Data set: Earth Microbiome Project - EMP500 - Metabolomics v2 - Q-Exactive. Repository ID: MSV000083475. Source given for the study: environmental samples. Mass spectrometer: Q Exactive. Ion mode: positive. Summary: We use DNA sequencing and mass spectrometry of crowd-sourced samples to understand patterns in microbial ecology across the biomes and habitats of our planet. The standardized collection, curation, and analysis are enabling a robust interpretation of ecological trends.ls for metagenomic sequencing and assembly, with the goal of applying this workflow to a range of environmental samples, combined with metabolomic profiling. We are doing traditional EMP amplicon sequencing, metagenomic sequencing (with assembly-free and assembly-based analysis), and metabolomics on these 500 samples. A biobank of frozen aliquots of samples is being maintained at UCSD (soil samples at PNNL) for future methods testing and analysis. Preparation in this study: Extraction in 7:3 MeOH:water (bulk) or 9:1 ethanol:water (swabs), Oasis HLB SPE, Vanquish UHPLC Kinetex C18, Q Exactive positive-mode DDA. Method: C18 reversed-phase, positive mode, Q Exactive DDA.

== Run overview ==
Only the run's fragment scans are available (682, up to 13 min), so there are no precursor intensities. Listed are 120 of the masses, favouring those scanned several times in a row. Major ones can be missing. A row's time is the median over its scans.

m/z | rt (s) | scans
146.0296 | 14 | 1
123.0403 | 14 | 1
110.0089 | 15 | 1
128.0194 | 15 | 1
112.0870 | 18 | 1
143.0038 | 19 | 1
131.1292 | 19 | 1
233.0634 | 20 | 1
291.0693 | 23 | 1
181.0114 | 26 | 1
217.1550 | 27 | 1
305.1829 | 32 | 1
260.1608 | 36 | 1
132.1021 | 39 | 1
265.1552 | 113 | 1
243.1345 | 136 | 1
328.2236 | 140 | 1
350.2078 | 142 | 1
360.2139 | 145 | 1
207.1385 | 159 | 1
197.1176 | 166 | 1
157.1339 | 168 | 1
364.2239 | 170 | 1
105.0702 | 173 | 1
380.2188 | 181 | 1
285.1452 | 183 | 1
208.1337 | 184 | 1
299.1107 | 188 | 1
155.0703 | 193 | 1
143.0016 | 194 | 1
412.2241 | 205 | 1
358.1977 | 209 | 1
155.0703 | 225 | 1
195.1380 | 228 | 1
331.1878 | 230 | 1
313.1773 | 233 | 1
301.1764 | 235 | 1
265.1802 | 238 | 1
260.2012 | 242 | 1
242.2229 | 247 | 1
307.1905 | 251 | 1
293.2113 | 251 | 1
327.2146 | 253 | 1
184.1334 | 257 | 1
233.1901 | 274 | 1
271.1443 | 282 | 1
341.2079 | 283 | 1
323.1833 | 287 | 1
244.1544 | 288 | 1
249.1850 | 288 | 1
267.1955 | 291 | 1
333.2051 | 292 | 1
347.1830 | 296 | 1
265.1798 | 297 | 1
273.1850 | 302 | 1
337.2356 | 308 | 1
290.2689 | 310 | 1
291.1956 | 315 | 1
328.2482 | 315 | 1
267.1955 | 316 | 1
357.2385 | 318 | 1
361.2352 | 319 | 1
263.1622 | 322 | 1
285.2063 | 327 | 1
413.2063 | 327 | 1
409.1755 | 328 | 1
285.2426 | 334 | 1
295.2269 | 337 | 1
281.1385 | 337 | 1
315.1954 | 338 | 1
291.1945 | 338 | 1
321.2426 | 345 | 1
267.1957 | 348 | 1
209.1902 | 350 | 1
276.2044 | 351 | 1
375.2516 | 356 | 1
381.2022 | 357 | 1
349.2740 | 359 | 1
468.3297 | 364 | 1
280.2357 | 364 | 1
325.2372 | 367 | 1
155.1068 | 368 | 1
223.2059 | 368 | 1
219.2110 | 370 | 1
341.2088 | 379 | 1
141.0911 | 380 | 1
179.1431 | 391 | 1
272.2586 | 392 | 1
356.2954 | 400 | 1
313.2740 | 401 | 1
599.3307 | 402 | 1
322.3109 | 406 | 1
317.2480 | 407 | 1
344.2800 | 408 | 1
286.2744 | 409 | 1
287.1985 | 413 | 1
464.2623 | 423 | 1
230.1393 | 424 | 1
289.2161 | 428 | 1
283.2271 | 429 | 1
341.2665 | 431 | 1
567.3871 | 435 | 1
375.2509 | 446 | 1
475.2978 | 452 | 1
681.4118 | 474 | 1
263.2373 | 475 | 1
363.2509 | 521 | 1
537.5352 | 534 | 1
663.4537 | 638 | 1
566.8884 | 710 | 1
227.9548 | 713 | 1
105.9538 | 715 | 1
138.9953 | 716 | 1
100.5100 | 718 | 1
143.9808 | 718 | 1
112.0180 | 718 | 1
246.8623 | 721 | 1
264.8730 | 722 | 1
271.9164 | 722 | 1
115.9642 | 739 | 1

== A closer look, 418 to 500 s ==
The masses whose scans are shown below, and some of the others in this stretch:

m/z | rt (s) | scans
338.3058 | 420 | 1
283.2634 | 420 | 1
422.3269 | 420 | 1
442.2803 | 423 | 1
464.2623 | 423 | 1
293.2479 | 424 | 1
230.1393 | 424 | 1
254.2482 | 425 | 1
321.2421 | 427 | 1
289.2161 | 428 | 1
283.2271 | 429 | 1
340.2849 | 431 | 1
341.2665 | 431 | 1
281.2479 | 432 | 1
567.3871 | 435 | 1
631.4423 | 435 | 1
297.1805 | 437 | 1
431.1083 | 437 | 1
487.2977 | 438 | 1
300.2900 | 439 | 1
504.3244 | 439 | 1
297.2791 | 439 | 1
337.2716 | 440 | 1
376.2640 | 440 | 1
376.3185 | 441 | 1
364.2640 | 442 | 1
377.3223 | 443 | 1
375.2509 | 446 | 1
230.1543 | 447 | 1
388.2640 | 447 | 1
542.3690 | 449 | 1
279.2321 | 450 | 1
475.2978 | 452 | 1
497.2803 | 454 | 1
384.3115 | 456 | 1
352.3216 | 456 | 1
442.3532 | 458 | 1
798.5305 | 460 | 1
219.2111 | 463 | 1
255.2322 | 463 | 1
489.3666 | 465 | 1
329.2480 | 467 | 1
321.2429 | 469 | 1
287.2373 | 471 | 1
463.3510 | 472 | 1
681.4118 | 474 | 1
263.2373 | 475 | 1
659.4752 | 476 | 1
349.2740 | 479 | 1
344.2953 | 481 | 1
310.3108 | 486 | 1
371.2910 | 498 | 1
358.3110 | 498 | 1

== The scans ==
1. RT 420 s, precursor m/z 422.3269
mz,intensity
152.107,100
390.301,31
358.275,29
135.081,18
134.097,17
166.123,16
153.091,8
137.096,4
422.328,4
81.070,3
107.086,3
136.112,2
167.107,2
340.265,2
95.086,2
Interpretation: Composition C25H44NO4+; not identified further. Estimated probability 0.97.

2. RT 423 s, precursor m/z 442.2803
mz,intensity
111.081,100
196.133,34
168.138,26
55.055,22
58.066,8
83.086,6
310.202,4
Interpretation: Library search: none. Ranked ion formulas (unconfirmed): C23H40NO7+ 0.90. Fragments with one fitting formula: 168.138 C10H18NO+, 111.081 C7H11O+, 83.086 C6H11+, 58.066 C3H8N+, 55.055 C4H7+.

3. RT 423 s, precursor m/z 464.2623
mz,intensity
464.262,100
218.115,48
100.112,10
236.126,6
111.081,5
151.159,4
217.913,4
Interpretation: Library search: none. Ranked ion formulas (unconfirmed): C23H39NNaO7+ 0.37. Fragments with one fitting formula: 111.081 C7H11O+, 100.112 C6H14N+.

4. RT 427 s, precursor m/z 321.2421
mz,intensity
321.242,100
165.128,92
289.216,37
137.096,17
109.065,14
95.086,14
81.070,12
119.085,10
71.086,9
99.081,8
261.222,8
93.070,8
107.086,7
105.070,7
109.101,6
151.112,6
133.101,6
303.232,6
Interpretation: Composition C20H33O3+; not identified further. Estimated probability 0.92.
Chance of each structure: 0.27 methyl (E)-9-(3-methyl-5-pentylfuran-2-yl)non-8-enoate, CCCCCc1cc(C)c(C=CCCCCCCC(=O)OC)o1 as [M+H]+; 0.06 methyl 9-hydroxy-9-(3-methyl-5-pentylfuran-2-yl)nonanoate, CCCCCc1cc(C)c(C(O)CCCCCCCC(=O)OC)o1 as [M+H-H2O]+; 0.67 none of these

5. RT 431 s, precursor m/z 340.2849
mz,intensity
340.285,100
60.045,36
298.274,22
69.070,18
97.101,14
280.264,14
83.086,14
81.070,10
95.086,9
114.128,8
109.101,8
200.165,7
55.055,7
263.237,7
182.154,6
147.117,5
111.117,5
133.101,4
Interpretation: Composition C20H38NO3+; not identified further. Estimated probability 1.00.

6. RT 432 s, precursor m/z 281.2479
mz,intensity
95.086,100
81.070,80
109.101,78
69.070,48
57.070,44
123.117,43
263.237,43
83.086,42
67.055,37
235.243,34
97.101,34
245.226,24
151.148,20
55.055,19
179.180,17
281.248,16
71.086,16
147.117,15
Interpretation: Composition C18H33O2+; not identified further. Estimated probability 1.00.

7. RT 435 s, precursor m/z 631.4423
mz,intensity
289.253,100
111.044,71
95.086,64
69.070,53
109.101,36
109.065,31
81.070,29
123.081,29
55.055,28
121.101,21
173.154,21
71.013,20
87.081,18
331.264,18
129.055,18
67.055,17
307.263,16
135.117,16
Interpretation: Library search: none. Ranked ion formulas (unconfirmed): C34H63O10+ 0.77. The first would be C34H62O10 as [M+H]+. Fragments with one fitting formula: 111.044 C6H7O2+, 109.101 C8H13+, 109.065 C7H9O+, 95.086 C7H11+, 69.070 C5H9+.

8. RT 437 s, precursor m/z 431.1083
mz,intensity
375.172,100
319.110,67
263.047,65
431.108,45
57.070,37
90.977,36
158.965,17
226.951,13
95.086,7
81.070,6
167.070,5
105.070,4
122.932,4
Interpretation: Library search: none. No confident formula. Fragments with one fitting formula: 95.086 C7H11+, 81.070 C6H9+, 57.070 C4H9+.

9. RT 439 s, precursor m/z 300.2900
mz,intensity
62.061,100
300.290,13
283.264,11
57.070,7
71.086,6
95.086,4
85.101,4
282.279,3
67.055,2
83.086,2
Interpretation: [M+H]+, C18H37NO2, CCCCCCCCCCCCCCCC(=O)NCCO, Palmitoylethanolamide [level 2] Chain, branch and double-bond positions are not determined.

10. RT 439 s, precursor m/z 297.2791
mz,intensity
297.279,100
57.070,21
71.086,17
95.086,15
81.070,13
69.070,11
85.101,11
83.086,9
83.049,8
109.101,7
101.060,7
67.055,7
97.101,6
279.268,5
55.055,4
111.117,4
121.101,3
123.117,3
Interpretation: Composition C19H37O2+; not identified further. Estimated probability 1.00.

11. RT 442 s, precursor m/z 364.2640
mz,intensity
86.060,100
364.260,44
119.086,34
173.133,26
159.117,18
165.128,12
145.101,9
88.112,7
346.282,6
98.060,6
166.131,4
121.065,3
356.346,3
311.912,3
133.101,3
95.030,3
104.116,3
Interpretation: Composition C25H34NO+; not identified further. Estimated probability 0.96.

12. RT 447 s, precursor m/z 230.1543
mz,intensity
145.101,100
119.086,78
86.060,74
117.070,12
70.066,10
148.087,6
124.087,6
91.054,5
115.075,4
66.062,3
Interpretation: Composition C15H20NO+; not identified further. Estimated probability 0.99.

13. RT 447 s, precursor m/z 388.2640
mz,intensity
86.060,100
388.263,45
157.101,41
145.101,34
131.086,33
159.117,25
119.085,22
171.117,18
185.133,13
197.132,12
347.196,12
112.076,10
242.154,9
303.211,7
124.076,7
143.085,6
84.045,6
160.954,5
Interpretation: Composition C27H34NO+; not identified further. Estimated probability 0.96.

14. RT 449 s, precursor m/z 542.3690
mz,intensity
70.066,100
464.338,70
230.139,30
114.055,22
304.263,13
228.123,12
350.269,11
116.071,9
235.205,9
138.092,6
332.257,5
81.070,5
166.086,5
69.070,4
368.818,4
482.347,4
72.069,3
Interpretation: Best ion formula, uncertain: C29H52NO8+. Estimated probability 0.69.

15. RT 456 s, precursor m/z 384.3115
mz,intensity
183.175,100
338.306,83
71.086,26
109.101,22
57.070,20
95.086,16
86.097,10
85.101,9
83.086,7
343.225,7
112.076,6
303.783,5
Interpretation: Composition C22H42NO4+; not identified further. Estimated probability 0.98.

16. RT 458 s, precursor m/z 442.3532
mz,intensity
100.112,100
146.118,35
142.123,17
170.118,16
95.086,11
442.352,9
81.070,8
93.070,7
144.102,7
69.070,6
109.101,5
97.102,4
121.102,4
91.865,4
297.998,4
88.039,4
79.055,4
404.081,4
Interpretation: Best ion formula, uncertain: C25H48NO5+. Estimated probability 0.90.

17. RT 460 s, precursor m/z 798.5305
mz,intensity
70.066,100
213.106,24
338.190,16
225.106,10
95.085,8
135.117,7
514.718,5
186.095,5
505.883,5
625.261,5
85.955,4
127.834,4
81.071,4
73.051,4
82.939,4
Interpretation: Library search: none. No confident formula. Fragments with one fitting formula: 135.117 C10H15+, 95.085 C7H11+, 70.066 C4H8N+. Often a marker: 70.066 (proline immonium); isomers are possible.

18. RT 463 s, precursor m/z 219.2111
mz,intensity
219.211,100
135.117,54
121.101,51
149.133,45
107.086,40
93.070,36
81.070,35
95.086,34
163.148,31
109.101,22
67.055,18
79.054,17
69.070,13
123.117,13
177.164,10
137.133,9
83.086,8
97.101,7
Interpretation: Composition C16H27+; not identified further. Estimated probability 1.00.

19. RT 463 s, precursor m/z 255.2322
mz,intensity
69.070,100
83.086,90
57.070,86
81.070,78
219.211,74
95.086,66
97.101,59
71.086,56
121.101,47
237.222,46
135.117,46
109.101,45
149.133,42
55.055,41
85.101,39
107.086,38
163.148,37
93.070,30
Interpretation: Composition C16H31O2+; not identified further. Estimated probability 1.00.

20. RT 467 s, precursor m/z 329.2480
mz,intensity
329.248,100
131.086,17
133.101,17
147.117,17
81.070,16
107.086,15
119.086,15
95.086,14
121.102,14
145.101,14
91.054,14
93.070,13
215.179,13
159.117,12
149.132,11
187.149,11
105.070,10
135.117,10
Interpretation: Composition C22H33O2+; not identified further. Estimated probability 1.00.

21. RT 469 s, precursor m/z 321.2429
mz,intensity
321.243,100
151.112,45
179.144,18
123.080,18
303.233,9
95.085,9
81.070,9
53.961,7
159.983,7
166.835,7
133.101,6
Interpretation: Composition C20H33O3+; not identified further. Estimated probability 0.99.

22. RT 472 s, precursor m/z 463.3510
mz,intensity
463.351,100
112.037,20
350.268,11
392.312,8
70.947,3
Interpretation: C25H48N2NaO4+; most likely C25H48N2O4 as [M+Na]+. No structure assigned. Estimated probability 0.95. Likely class: Carboxylic acids and derivatives.
Chance of each structure for C25H48N2O4 [M+Na]+: 0.07 CCCCCCCCCCCCCCCC(=O)NC(C(=O)NC(C)C(=O)O)C(C)CC (in silico); 0.06 CCCCCCCCCCCCCCCC(=O)NC(CC(C)C)C(=O)NC(C)C(=O)O (in silico); 0.87 none of these

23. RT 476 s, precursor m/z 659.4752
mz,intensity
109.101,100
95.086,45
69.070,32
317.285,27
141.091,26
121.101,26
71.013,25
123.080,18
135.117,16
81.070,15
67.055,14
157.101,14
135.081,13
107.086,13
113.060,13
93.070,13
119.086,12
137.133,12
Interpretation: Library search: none. Ranked ion formulas (unconfirmed): C36H67O10+ 0.25. Fragments with one fitting formula: 141.091 C8H13O2+, 121.101 C9H13+, 109.101 C8H13+, 95.086 C7H11+, 69.070 C5H9+.

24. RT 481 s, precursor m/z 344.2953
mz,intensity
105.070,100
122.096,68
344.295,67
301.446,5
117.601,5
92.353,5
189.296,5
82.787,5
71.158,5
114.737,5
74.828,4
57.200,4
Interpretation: C23H38NO+; most likely C23H37NO as [M+H]+. No structure assigned. Estimated probability 0.74.

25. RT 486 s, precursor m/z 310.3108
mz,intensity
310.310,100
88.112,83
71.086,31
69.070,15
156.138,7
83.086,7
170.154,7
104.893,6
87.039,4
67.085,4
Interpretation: Composition C20H40NO+; not identified further. Estimated probability 1.00.

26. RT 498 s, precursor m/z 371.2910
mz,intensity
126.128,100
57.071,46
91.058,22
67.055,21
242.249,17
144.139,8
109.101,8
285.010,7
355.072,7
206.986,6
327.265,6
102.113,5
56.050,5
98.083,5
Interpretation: C20H39N2O4+; most likely C20H38N2O4 as [M+H]+. No structure assigned. Estimated probability 0.73.

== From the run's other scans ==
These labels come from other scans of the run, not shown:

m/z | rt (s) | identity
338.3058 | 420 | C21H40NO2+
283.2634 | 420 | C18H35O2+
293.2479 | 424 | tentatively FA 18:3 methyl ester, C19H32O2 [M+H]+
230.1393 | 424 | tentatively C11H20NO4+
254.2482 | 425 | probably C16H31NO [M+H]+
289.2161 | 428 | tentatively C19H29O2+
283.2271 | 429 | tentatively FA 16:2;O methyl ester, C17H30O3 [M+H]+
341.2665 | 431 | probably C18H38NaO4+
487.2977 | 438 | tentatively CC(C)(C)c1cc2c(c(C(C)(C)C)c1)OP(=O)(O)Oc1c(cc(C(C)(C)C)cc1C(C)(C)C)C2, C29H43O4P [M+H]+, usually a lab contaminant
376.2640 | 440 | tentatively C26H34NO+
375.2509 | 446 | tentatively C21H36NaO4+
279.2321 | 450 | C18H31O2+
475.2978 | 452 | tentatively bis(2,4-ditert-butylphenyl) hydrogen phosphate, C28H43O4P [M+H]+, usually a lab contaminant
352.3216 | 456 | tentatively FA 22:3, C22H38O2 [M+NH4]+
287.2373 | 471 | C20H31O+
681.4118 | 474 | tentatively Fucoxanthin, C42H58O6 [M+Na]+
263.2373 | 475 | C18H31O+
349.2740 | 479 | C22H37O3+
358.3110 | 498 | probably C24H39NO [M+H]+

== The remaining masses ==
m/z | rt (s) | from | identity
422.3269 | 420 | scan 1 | C25H44NO4+
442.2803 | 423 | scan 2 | unknown
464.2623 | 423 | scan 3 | unknown
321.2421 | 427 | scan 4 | C20H33O3+
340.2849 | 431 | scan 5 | C20H38NO3+
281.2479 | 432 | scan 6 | C18H33O2+
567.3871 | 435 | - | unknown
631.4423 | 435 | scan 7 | unknown
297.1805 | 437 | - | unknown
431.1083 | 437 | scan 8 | unknown
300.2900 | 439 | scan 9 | putatively Palmitoylethanolamide or an isomer, C18H37NO2 [M+H]+
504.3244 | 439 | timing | probably [M+NH4]+ of the molecule that gives 487.2977 (C29H43O4P), usually a lab contaminant
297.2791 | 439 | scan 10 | C19H37O2+
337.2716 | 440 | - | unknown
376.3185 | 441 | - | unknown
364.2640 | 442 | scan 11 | C25H34NO+
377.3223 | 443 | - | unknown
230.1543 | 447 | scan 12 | C15H20NO+
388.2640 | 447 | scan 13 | C27H34NO+
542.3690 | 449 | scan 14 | tentatively C29H52NO8+
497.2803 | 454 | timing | probably [M+Na]+ of the molecule that gives 475.2978 (C28H43O4P), usually a lab contaminant
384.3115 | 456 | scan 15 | C22H42NO4+
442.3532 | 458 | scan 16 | tentatively C25H48NO5+
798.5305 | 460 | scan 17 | unknown
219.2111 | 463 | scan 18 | C16H27+
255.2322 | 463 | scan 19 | C16H31O2+
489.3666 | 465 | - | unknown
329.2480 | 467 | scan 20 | C22H33O2+
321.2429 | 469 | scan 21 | C20H33O3+
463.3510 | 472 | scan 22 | probably C25H48N2O4 [M+Na]+
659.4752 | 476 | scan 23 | unknown
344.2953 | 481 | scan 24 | probably C23H37NO [M+H]+
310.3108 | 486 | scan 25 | C20H40NO+
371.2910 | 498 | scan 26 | probably C20H38N2O4 [M+H]+

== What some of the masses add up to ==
- At 438 s, 2 masses probably come from one molecule, tentatively CC(C)(C)c1cc2c(c(C(C)(C)C)c1)OP(=O)(O)Oc1c(cc(C(C)(C)C)cc1C(C)(C)C)C2 (C29H43O4P), usually a lab contaminant: 487.2977 [M+H]+ and 504.3244 [M+NH4]+.
- At 452 s, 2 masses probably come from one molecule, tentatively bis(2,4-ditert-butylphenyl) hydrogen phosphate (C28H43O4P), usually a lab contaminant: 475.2978 [M+H]+ and 497.2803 [M+Na]+.